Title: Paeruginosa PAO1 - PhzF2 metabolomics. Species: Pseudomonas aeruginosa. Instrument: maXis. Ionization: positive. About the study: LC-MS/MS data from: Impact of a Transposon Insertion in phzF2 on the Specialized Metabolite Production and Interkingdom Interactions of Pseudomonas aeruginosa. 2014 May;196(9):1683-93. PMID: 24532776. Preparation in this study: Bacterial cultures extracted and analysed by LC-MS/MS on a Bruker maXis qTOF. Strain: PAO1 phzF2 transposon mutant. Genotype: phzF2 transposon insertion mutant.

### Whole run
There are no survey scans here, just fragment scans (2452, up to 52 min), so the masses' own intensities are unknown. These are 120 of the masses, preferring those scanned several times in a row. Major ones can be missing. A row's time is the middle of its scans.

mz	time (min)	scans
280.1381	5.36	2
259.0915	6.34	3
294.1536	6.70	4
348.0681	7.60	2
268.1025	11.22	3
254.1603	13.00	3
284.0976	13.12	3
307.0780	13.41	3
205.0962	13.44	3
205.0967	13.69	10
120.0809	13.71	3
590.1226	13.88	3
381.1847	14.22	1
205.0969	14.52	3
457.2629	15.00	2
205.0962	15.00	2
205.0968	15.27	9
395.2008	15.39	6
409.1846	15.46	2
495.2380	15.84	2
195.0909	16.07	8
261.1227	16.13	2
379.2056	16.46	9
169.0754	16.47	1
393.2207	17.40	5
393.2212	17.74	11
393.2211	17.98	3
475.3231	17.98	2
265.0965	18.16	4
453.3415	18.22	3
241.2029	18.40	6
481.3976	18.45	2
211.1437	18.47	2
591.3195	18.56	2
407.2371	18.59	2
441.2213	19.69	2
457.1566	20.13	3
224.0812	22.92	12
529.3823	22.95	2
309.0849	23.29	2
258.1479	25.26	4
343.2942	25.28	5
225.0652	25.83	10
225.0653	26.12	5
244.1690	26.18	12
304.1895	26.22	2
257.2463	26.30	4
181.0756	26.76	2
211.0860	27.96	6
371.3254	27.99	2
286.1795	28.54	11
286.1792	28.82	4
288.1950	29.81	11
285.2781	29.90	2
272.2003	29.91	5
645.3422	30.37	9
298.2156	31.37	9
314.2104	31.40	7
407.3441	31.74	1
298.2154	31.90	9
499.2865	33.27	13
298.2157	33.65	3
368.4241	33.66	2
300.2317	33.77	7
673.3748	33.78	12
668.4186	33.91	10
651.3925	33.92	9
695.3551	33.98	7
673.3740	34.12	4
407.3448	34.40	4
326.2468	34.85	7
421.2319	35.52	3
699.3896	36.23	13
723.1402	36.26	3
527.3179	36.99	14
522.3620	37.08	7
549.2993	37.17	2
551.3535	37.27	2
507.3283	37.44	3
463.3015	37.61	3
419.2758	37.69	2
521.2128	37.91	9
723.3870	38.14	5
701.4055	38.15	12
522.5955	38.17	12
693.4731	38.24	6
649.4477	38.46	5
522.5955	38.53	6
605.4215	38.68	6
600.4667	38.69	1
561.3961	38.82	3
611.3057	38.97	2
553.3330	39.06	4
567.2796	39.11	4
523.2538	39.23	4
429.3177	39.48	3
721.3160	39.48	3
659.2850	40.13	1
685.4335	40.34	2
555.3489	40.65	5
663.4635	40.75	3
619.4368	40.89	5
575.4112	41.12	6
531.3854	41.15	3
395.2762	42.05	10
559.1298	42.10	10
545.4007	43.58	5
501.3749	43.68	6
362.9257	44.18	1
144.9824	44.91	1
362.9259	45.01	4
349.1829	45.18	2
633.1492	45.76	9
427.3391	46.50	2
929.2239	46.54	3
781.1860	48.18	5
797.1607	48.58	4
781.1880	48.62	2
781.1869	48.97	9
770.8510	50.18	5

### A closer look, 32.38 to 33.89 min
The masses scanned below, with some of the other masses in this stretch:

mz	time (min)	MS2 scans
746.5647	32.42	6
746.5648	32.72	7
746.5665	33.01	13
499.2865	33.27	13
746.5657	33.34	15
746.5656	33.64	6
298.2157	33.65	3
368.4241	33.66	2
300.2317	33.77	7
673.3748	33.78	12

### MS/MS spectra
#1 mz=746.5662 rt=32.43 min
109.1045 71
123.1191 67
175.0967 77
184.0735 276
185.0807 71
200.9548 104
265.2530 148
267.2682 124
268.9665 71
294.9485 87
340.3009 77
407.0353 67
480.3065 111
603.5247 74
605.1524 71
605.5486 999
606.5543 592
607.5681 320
No formula scored well. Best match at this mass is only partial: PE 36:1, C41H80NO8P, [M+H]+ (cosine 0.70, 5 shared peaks).

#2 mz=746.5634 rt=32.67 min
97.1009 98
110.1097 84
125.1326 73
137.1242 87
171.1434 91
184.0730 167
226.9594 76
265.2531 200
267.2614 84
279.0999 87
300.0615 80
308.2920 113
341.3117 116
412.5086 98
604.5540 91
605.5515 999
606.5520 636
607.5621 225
Small ions: 125.1326 C9H17+, 97.1009 C7H13+. No formula scored well. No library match.

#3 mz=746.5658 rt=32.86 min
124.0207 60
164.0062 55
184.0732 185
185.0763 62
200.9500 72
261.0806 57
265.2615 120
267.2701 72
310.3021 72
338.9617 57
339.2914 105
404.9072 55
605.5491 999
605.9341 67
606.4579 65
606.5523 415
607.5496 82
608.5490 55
The ion is C41H81NO8P+. Likely class: Glycerophospholipids. This scan alone may not settle the call.
Annotated peaks: 184.0732 = C5H15NO4P+; 267.2701 = C18H35O+; 339.2914 = C21H39O3+; 605.5491 = C39H73O4+ (C2H8NO4P lost)

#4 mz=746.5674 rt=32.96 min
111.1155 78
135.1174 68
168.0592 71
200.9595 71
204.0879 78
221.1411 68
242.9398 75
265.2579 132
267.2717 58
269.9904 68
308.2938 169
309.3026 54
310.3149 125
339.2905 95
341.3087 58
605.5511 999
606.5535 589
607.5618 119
Lipid PE 36:1 (C41H80NO8P, [M+H]+); chains and positions are not fixed. This scan alone may not settle the call.
Annotated peaks: 111.1155 = C8H15+; 135.1174 = C10H15+; 204.0879 = C8H14NO5+; 308.2938 = C20H38NO+; 339.2905 = C21H39O3+; 605.5511 = C39H73O4+ (C2H8NO4P lost); 606.5535 = C35H77NO4P+ (C6H4O4 lost)

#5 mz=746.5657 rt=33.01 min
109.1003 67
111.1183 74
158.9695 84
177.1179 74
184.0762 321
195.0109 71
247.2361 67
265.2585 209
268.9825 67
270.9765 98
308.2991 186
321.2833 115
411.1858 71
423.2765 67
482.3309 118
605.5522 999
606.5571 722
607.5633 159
The ion is C41H81NO8P+. This scan alone may not settle the call.
Annotated peaks: 109.1003 = C8H13+; 111.1183 = C8H15+; 158.9695 = CH4O7P+; 184.0762 = C12H10NO+; 605.5522 = C39H73O4+ (C2H8NO4P lost); 606.5571 = C35H77NO4P+ (C6H4O4 lost)

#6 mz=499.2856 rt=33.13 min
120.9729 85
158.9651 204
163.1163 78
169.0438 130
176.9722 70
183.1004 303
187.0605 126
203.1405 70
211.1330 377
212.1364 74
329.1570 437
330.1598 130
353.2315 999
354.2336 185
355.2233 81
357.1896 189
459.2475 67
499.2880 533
[M+Na]+ of C24H44O9; a weak lead is CCCCCCCC(CC(=O)O)OC(=O)CC(CCCCC)OC1OC(C)C(O)C(O)C1O or something close to it. Likely class: Fatty Acyls. This scan alone may not settle the call.
Structure candidates for C24H44O9 [M+Na]+, most likely first: CCCCCCCC(CC(=O)O)OC(=O)CC(CCCCC)OC1OC(C)C(O)C(O)C1O (0.13); CCCCCCCC(CC(=O)OC(CCCCC)CC(=O)O)OC1OC(C)C(O)C(O)C1O (in silico) (0.04); none of these (0.83)
Annotated peaks: 187.0605 = C8H11O5+; 203.1405 = C12H20NaO+; 211.1330 = C12H19O3+; 499.2880 = C24H44NaO9+ (precursor)

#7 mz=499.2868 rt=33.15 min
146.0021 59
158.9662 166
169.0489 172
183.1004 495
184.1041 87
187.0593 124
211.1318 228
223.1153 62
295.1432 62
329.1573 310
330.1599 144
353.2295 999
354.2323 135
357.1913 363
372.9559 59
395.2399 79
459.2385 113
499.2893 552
[M+Na]+ of C24H44O9; a weak lead is CCCCCCCC(CC(=O)O)OC(=O)CC(CCCCC)OC1OC(C)C(O)C(O)C1O or something close to it.
Structure candidates for C24H44O9 [M+Na]+, most likely first: CCCCCCCC(CC(=O)O)OC(=O)CC(CCCCC)OC1OC(C)C(O)C(O)C1O (0.14); CCCCCCCC(CC(=O)OC(CCCCC)CC(=O)O)OC1OC(C)C(O)C(O)C1O (in silico) (0.05); none of these (0.81)
Annotated peaks: 353.2295 = C18H34NaO5+ (C6H10O4 lost); 499.2893 = C24H44NaO9+ (precursor)

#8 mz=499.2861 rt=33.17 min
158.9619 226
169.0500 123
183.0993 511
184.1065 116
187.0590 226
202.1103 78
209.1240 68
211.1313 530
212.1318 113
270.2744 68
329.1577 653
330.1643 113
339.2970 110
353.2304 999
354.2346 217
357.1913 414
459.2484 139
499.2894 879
[M+Na]+ of C24H44O9; a weak lead is CCCCCCCC(CC(=O)O)OC(=O)CC(CCCCC)OC1OC(C)C(O)C(O)C1O or something close to it.
Structure candidates for C24H44O9 [M+Na]+, most likely first: CCCCCCCC(CC(=O)O)OC(=O)CC(CCCCC)OC1OC(C)C(O)C(O)C1O (0.14); CCCCCCCC(CC(=O)OC(CCCCC)CC(=O)O)OC1OC(C)C(O)C(O)C1O (in silico) (0.05); none of these (0.81)
Annotated peaks: 169.0500 = C8H9O4+; 183.0993 = C8H16NaO3+; 353.2304 = C18H34NaO5+ (C6H10O4 lost); 499.2894 = C24H44NaO9+ (precursor)

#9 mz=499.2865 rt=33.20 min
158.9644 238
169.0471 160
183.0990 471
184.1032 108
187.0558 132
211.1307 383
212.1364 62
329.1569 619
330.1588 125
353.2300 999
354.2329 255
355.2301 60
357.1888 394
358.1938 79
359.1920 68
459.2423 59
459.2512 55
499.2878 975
[M+Na]+ of C24H44O9; a weak lead is CCCCCCCC(CC(=O)O)OC(=O)CC(CCCCC)OC1OC(C)C(O)C(O)C1O or something close to it.
Structure candidates for C24H44O9 [M+Na]+, most likely first: CCCCCCCC(CC(=O)O)OC(=O)CC(CCCCC)OC1OC(C)C(O)C(O)C1O (0.14); CCCCCCCC(CC(=O)OC(CCCCC)CC(=O)O)OC1OC(C)C(O)C(O)C1O (in silico) (0.05); none of these (0.81)
Annotated peaks: 169.0471 = C6H10NaO4+; 183.0990 = C8H16NaO3+; 211.1307 = C10H20NaO3+; 353.2300 = C18H34NaO5+ (C6H10O4 lost); 499.2878 = C24H44NaO9+ (precursor)

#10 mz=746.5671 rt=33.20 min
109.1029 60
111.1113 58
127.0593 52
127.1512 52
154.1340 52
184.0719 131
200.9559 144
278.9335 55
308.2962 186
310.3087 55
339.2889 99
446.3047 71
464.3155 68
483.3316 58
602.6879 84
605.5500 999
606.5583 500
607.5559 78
Tentative composition C41H81NO8P+.
Annotated peaks: 184.0719 = C5H15NO4P+; 308.2962 = C20H38NO+; 310.3087 = C20H40NO+; 339.2889 = C21H39O3+; 446.3047 = C23H45NO5P+; 464.3155 = C23H47NO6P+; 605.5500 = C39H73O4+ (C2H8NO4P lost); 606.5583 = C35H77NO4P+ (C6H4O4 lost)

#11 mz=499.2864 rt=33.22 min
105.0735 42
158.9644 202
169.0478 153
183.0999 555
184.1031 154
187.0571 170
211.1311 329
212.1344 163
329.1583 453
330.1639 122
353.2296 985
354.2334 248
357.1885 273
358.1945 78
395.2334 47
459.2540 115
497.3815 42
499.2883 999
[M+Na]+ of C24H44O9; a weak lead is CCCCCCCC(CC(=O)O)OC(=O)CC(CCCCC)OC1OC(C)C(O)C(O)C1O or something close to it. Likely class: Fatty Acyls.
Structure candidates for C24H44O9 [M+Na]+, most likely first: CCCCCCCC(CC(=O)O)OC(=O)CC(CCCCC)OC1OC(C)C(O)C(O)C1O (0.14); CCCCCCCC(CC(=O)OC(CCCCC)CC(=O)O)OC1OC(C)C(O)C(O)C1O (in silico) (0.05); none of these (0.81)
Annotated peaks: 169.0478 = C6H10NaO4+; 187.0571 = C6H12NaO5+; 353.2296 = C18H34NaO5+ (C6H10O4 lost); 459.2540 = C21H40NaO9+ (C3H4 lost); 499.2883 = C24H44NaO9+ (precursor)

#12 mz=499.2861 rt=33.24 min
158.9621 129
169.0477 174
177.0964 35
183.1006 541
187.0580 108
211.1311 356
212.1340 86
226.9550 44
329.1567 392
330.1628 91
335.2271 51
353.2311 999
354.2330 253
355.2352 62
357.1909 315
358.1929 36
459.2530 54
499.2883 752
[M+Na]+ of C24H44O9; a weak lead is CCCCCCCC(CC(=O)O)OC(=O)CC(CCCCC)OC1OC(C)C(O)C(O)C1O or something close to it.
Structure candidates for C24H44O9 [M+Na]+, most likely first: CCCCCCCC(CC(=O)O)OC(=O)CC(CCCCC)OC1OC(C)C(O)C(O)C1O (0.14); CCCCCCCC(CC(=O)OC(CCCCC)CC(=O)O)OC1OC(C)C(O)C(O)C1O (in silico) (0.05); none of these (0.81)
Annotated peaks: 169.0477 = C6H10NaO4+; 187.0580 = C6H12NaO5+; 353.2311 = C18H34NaO5+ (C6H10O4 lost); 459.2530 = C21H40NaO9+ (C3H4 lost); 499.2883 = C24H44NaO9+ (precursor)

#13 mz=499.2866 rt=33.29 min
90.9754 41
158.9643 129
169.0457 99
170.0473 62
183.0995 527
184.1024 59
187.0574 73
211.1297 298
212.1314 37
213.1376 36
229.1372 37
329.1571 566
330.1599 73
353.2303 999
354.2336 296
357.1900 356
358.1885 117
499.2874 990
[M+Na]+ of C24H44O9; a weak lead is CCCCCCCC(CC(=O)O)OC(=O)CC(CCCCC)OC1OC(C)C(O)C(O)C1O or something close to it. Likely class: Fatty Acyls.
Structure candidates for C24H44O9 [M+Na]+, most likely first: CCCCCCCC(CC(=O)O)OC(=O)CC(CCCCC)OC1OC(C)C(O)C(O)C1O (0.14); CCCCCCCC(CC(=O)OC(CCCCC)CC(=O)O)OC1OC(C)C(O)C(O)C1O (in silico) (0.05); none of these (0.81)
Annotated peaks: 169.0457 = C6H10NaO4+; 183.0995 = C8H16NaO3+; 187.0574 = C6H12NaO5+; 211.1297 = C10H20NaO3+; 353.2303 = C18H34NaO5+ (C6H10O4 lost); 499.2874 = C24H44NaO9+ (precursor)

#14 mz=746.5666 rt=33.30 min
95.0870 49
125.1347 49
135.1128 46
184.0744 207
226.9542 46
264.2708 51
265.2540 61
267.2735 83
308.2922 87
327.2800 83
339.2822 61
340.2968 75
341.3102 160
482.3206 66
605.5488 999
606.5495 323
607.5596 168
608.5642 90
The ion is C41H81NO8P+. Likely class: Glycerophospholipids. This scan alone may not settle the call.
Annotated peaks: 95.0870 = C7H11+; 264.2708 = C18H34N+; 265.2540 = C18H33O+; 308.2922 = C20H38NO+; 482.3206 = C23H49NO7P+; 605.5488 = C39H73O4+ (C2H8NO4P lost); 608.5642 = C38H74NO4+ (C3H7O4P lost)

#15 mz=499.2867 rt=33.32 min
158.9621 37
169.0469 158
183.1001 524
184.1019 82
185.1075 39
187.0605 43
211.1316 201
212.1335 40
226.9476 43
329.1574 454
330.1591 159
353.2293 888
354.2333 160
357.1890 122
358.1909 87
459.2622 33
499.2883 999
[M+Na]+ of C24H44O9; a weak lead is CCCCCCCC(CC(=O)O)OC(=O)CC(CCCCC)OC1OC(C)C(O)C(O)C1O or something close to it.
Structure candidates for C24H44O9 [M+Na]+, most likely first: CCCCCCCC(CC(=O)O)OC(=O)CC(CCCCC)OC1OC(C)C(O)C(O)C1O (0.14); CCCCCCCC(CC(=O)OC(CCCCC)CC(=O)O)OC1OC(C)C(O)C(O)C1O (in silico) (0.05); none of these (0.81)
Annotated peaks: 169.0469 = C6H10NaO4+; 187.0605 = C8H11O5+; 353.2293 = C18H34NaO5+ (C6H10O4 lost); 499.2883 = C24H44NaO9+ (precursor)

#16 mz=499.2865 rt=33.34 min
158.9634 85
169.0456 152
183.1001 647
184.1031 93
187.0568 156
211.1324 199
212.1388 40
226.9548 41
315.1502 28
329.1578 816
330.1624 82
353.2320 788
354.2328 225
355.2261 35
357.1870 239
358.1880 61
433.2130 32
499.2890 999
[M+Na]+ of C24H44O9; a weak lead is CCCCCCCC(CC(=O)O)OC(=O)CC(CCCCC)OC1OC(C)C(O)C(O)C1O or something close to it.
Structure candidates for C24H44O9 [M+Na]+, most likely first: CCCCCCCC(CC(=O)O)OC(=O)CC(CCCCC)OC1OC(C)C(O)C(O)C1O (0.14); CCCCCCCC(CC(=O)OC(CCCCC)CC(=O)O)OC1OC(C)C(O)C(O)C1O (in silico) (0.05); none of these (0.81)
Annotated peaks: 169.0456 = C6H10NaO4+; 187.0568 = C6H12NaO5+; 357.1870 = C16H30NaO7+ (C8H14O2 lost); 499.2890 = C24H44NaO9+ (precursor)

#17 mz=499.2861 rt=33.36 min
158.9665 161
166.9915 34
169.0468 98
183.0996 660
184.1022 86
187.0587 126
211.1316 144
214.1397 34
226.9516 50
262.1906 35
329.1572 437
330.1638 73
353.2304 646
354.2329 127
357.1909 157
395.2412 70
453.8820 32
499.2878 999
[M+Na]+ of C24H44O9; a weak lead is CCCCCCCC(CC(=O)O)OC(=O)CC(CCCCC)OC1OC(C)C(O)C(O)C1O or something close to it.
Structure candidates for C24H44O9 [M+Na]+, most likely first: CCCCCCCC(CC(=O)O)OC(=O)CC(CCCCC)OC1OC(C)C(O)C(O)C1O (0.14); CCCCCCCC(CC(=O)OC(CCCCC)CC(=O)O)OC1OC(C)C(O)C(O)C1O (in silico) (0.05); none of these (0.81)
Annotated peaks: 169.0468 = C6H10NaO4+; 183.0996 = C8H16NaO3+; 353.2304 = C18H34NaO5+ (C6H10O4 lost); 499.2878 = C24H44NaO9+ (precursor)

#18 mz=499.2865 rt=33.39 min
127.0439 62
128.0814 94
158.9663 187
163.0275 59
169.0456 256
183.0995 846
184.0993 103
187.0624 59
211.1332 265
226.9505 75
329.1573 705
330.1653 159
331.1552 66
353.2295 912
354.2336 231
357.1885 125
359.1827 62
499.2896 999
[M+Na]+ of C24H44O9; a weak lead is CCCCCCCC(CC(=O)O)OC(=O)CC(CCCCC)OC1OC(C)C(O)C(O)C1O or something close to it.
Structure candidates for C24H44O9 [M+Na]+, most likely first: CCCCCCCC(CC(=O)O)OC(=O)CC(CCCCC)OC1OC(C)C(O)C(O)C1O (0.14); CCCCCCCC(CC(=O)OC(CCCCC)CC(=O)O)OC1OC(C)C(O)C(O)C1O (in silico) (0.05); none of these (0.81)
Annotated peaks: 169.0456 = C6H10NaO4+; 183.0995 = C8H16NaO3+; 211.1332 = C12H19O3+; 353.2295 = C18H34NaO5+ (C6H10O4 lost); 499.2896 = C24H44NaO9+ (precursor)

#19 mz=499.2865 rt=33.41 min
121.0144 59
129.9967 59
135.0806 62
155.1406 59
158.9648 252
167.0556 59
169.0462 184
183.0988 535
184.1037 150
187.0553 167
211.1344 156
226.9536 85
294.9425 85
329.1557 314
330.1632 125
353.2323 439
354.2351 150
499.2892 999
[M+Na]+ of C24H44O9; a weak lead is CCCCCCCC(CC(=O)O)OC(=O)CC(CCCCC)OC1OC(C)C(O)C(O)C1O or something close to it.
Structure candidates for C24H44O9 [M+Na]+, most likely first: CCCCCCCC(CC(=O)O)OC(=O)CC(CCCCC)OC1OC(C)C(O)C(O)C1O (0.14); CCCCCCCC(CC(=O)OC(CCCCC)CC(=O)O)OC1OC(C)C(O)C(O)C1O (in silico) (0.05); none of these (0.81)
Annotated peaks: 121.0144 = C3H5O5+; 135.0806 = C9H11O+; 167.0556 = C5H11O6+; 169.0462 = C6H10NaO4+; 183.0988 = C8H16NaO3+; 211.1344 = C12H19O3+; 329.1557 = C14H26NaO7+ (C10H18O2 lost); 499.2892 = C24H44NaO9+ (precursor)

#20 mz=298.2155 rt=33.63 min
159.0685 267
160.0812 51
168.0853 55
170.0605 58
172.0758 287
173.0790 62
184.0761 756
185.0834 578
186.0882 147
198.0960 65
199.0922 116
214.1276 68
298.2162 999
Tentative formulas, best first: C20H28NO+, score 0.34. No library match.

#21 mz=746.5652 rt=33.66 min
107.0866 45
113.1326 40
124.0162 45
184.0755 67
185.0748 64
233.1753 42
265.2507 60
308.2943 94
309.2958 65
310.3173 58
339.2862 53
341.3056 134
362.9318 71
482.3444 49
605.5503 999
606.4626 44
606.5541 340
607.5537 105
The ion is C41H81NO8P+.
Annotated peaks: 107.0866 = C8H11+; 113.1326 = C8H17+; 124.0162 = C2H7NO3P+; 184.0755 = C12H10NO+; 233.1753 = C12H25O4+; 265.2507 = C18H33O+; 308.2943 = C20H38NO+; 341.3056 = C21H41O3+; 605.5503 = C39H73O4+ (C2H8NO4P lost)

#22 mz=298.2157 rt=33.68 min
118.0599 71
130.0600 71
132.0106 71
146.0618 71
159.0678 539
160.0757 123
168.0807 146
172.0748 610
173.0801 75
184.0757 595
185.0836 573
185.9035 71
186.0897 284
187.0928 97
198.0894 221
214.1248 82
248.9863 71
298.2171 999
Tentative formulas, best first: C20H28NO+, score 0.58. If right, neutral C20H27NO, [M+H]+. Assuming C20H28NO+: peaks explained: 214.1248 C14H16NO+, 184.0757 C12H10NO+, 172.0748 C11H10NO+, 168.0807 C12H10N+, 160.0757 C10H10NO+, 146.0618 C9H8NO+. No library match.

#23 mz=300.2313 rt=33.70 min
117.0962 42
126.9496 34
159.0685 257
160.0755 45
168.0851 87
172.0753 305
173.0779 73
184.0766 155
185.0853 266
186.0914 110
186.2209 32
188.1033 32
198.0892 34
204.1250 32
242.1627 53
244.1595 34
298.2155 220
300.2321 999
Tentative formulas, best first: C20H30NO+, score 0.50. If right, neutral C20H29NO, [M+H]+. Assuming C20H30NO+: assigned ions: 172.0753 C11H10NO+, 160.0755 C10H10NO+. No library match.

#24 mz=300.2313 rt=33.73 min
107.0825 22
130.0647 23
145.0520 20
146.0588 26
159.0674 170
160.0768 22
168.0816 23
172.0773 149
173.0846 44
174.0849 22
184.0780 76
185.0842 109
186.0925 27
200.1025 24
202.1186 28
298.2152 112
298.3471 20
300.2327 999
[M+H]+ of C20H29NO; a weak lead is 2-Undecyl-4(1H)-quinolinone, CCCCCCCCCCCc1cc(=O)c2ccccc2[nH]1 or something close to it. Likely class: Quinolines and derivatives.
Annotated peaks: 130.0647 = C9H8N+ (C11H22O lost); 146.0588 = C9H8NO+ (C11H22 lost); 160.0768 = C10H10NO+ (C10H20 lost); 172.0773 = C11H10NO+ (C9H20 lost); 186.0925 = C12H12NO+ (C8H18 lost); 300.2327 = C20H30NO+ (precursor)

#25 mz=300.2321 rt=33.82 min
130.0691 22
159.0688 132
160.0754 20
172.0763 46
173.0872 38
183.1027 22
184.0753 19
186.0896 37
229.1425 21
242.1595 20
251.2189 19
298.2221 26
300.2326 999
[M+H]+ of C20H29NO; a weak lead is 2-Undecyl-4(1H)-quinolinone, CCCCCCCCCCCc1cc(=O)c2ccccc2[nH]1 or something close to it.
Annotated peaks: 160.0754 = C10H10NO+ (C10H20 lost); 172.0763 = C11H10NO+ (C9H20 lost); 186.0896 = C12H12NO+ (C8H18 lost); 300.2326 = C20H30NO+ (precursor)

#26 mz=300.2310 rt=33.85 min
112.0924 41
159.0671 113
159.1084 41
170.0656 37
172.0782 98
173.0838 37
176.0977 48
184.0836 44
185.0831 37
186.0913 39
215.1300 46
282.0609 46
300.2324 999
The ion is C20H30NO+. This scan alone may not settle the call.

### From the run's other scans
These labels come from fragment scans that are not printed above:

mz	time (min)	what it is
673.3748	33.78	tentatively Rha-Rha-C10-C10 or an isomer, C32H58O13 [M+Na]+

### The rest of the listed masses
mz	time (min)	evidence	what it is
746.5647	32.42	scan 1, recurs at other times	unassigned (perhaps background, or a peak's tail)
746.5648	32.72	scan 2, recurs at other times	unassigned (perhaps background, or a peak's tail)
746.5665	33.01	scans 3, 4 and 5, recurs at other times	likely PE 36:1, C41H80NO8P [M+H]+ (perhaps background, or a peak's tail)
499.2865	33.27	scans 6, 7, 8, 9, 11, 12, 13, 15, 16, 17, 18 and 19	tentatively CCCCCCCC(CC(=O)O)OC(=O)CC(CCCCC)OC1OC(C)C(O)C(O)C1O or an isomer, C24H44O9 [M+Na]+
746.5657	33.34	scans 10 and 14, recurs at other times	tentatively C41H81NO8P+ (perhaps background, or a peak's tail)
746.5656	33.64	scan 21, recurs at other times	C41H81NO8P+ (perhaps background, or a peak's tail)
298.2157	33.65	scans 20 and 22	unassigned
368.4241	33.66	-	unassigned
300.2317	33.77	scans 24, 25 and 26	tentatively 2-Undecyl-4(1H)-quinolinone or an isomer, C20H29NO [M+H]+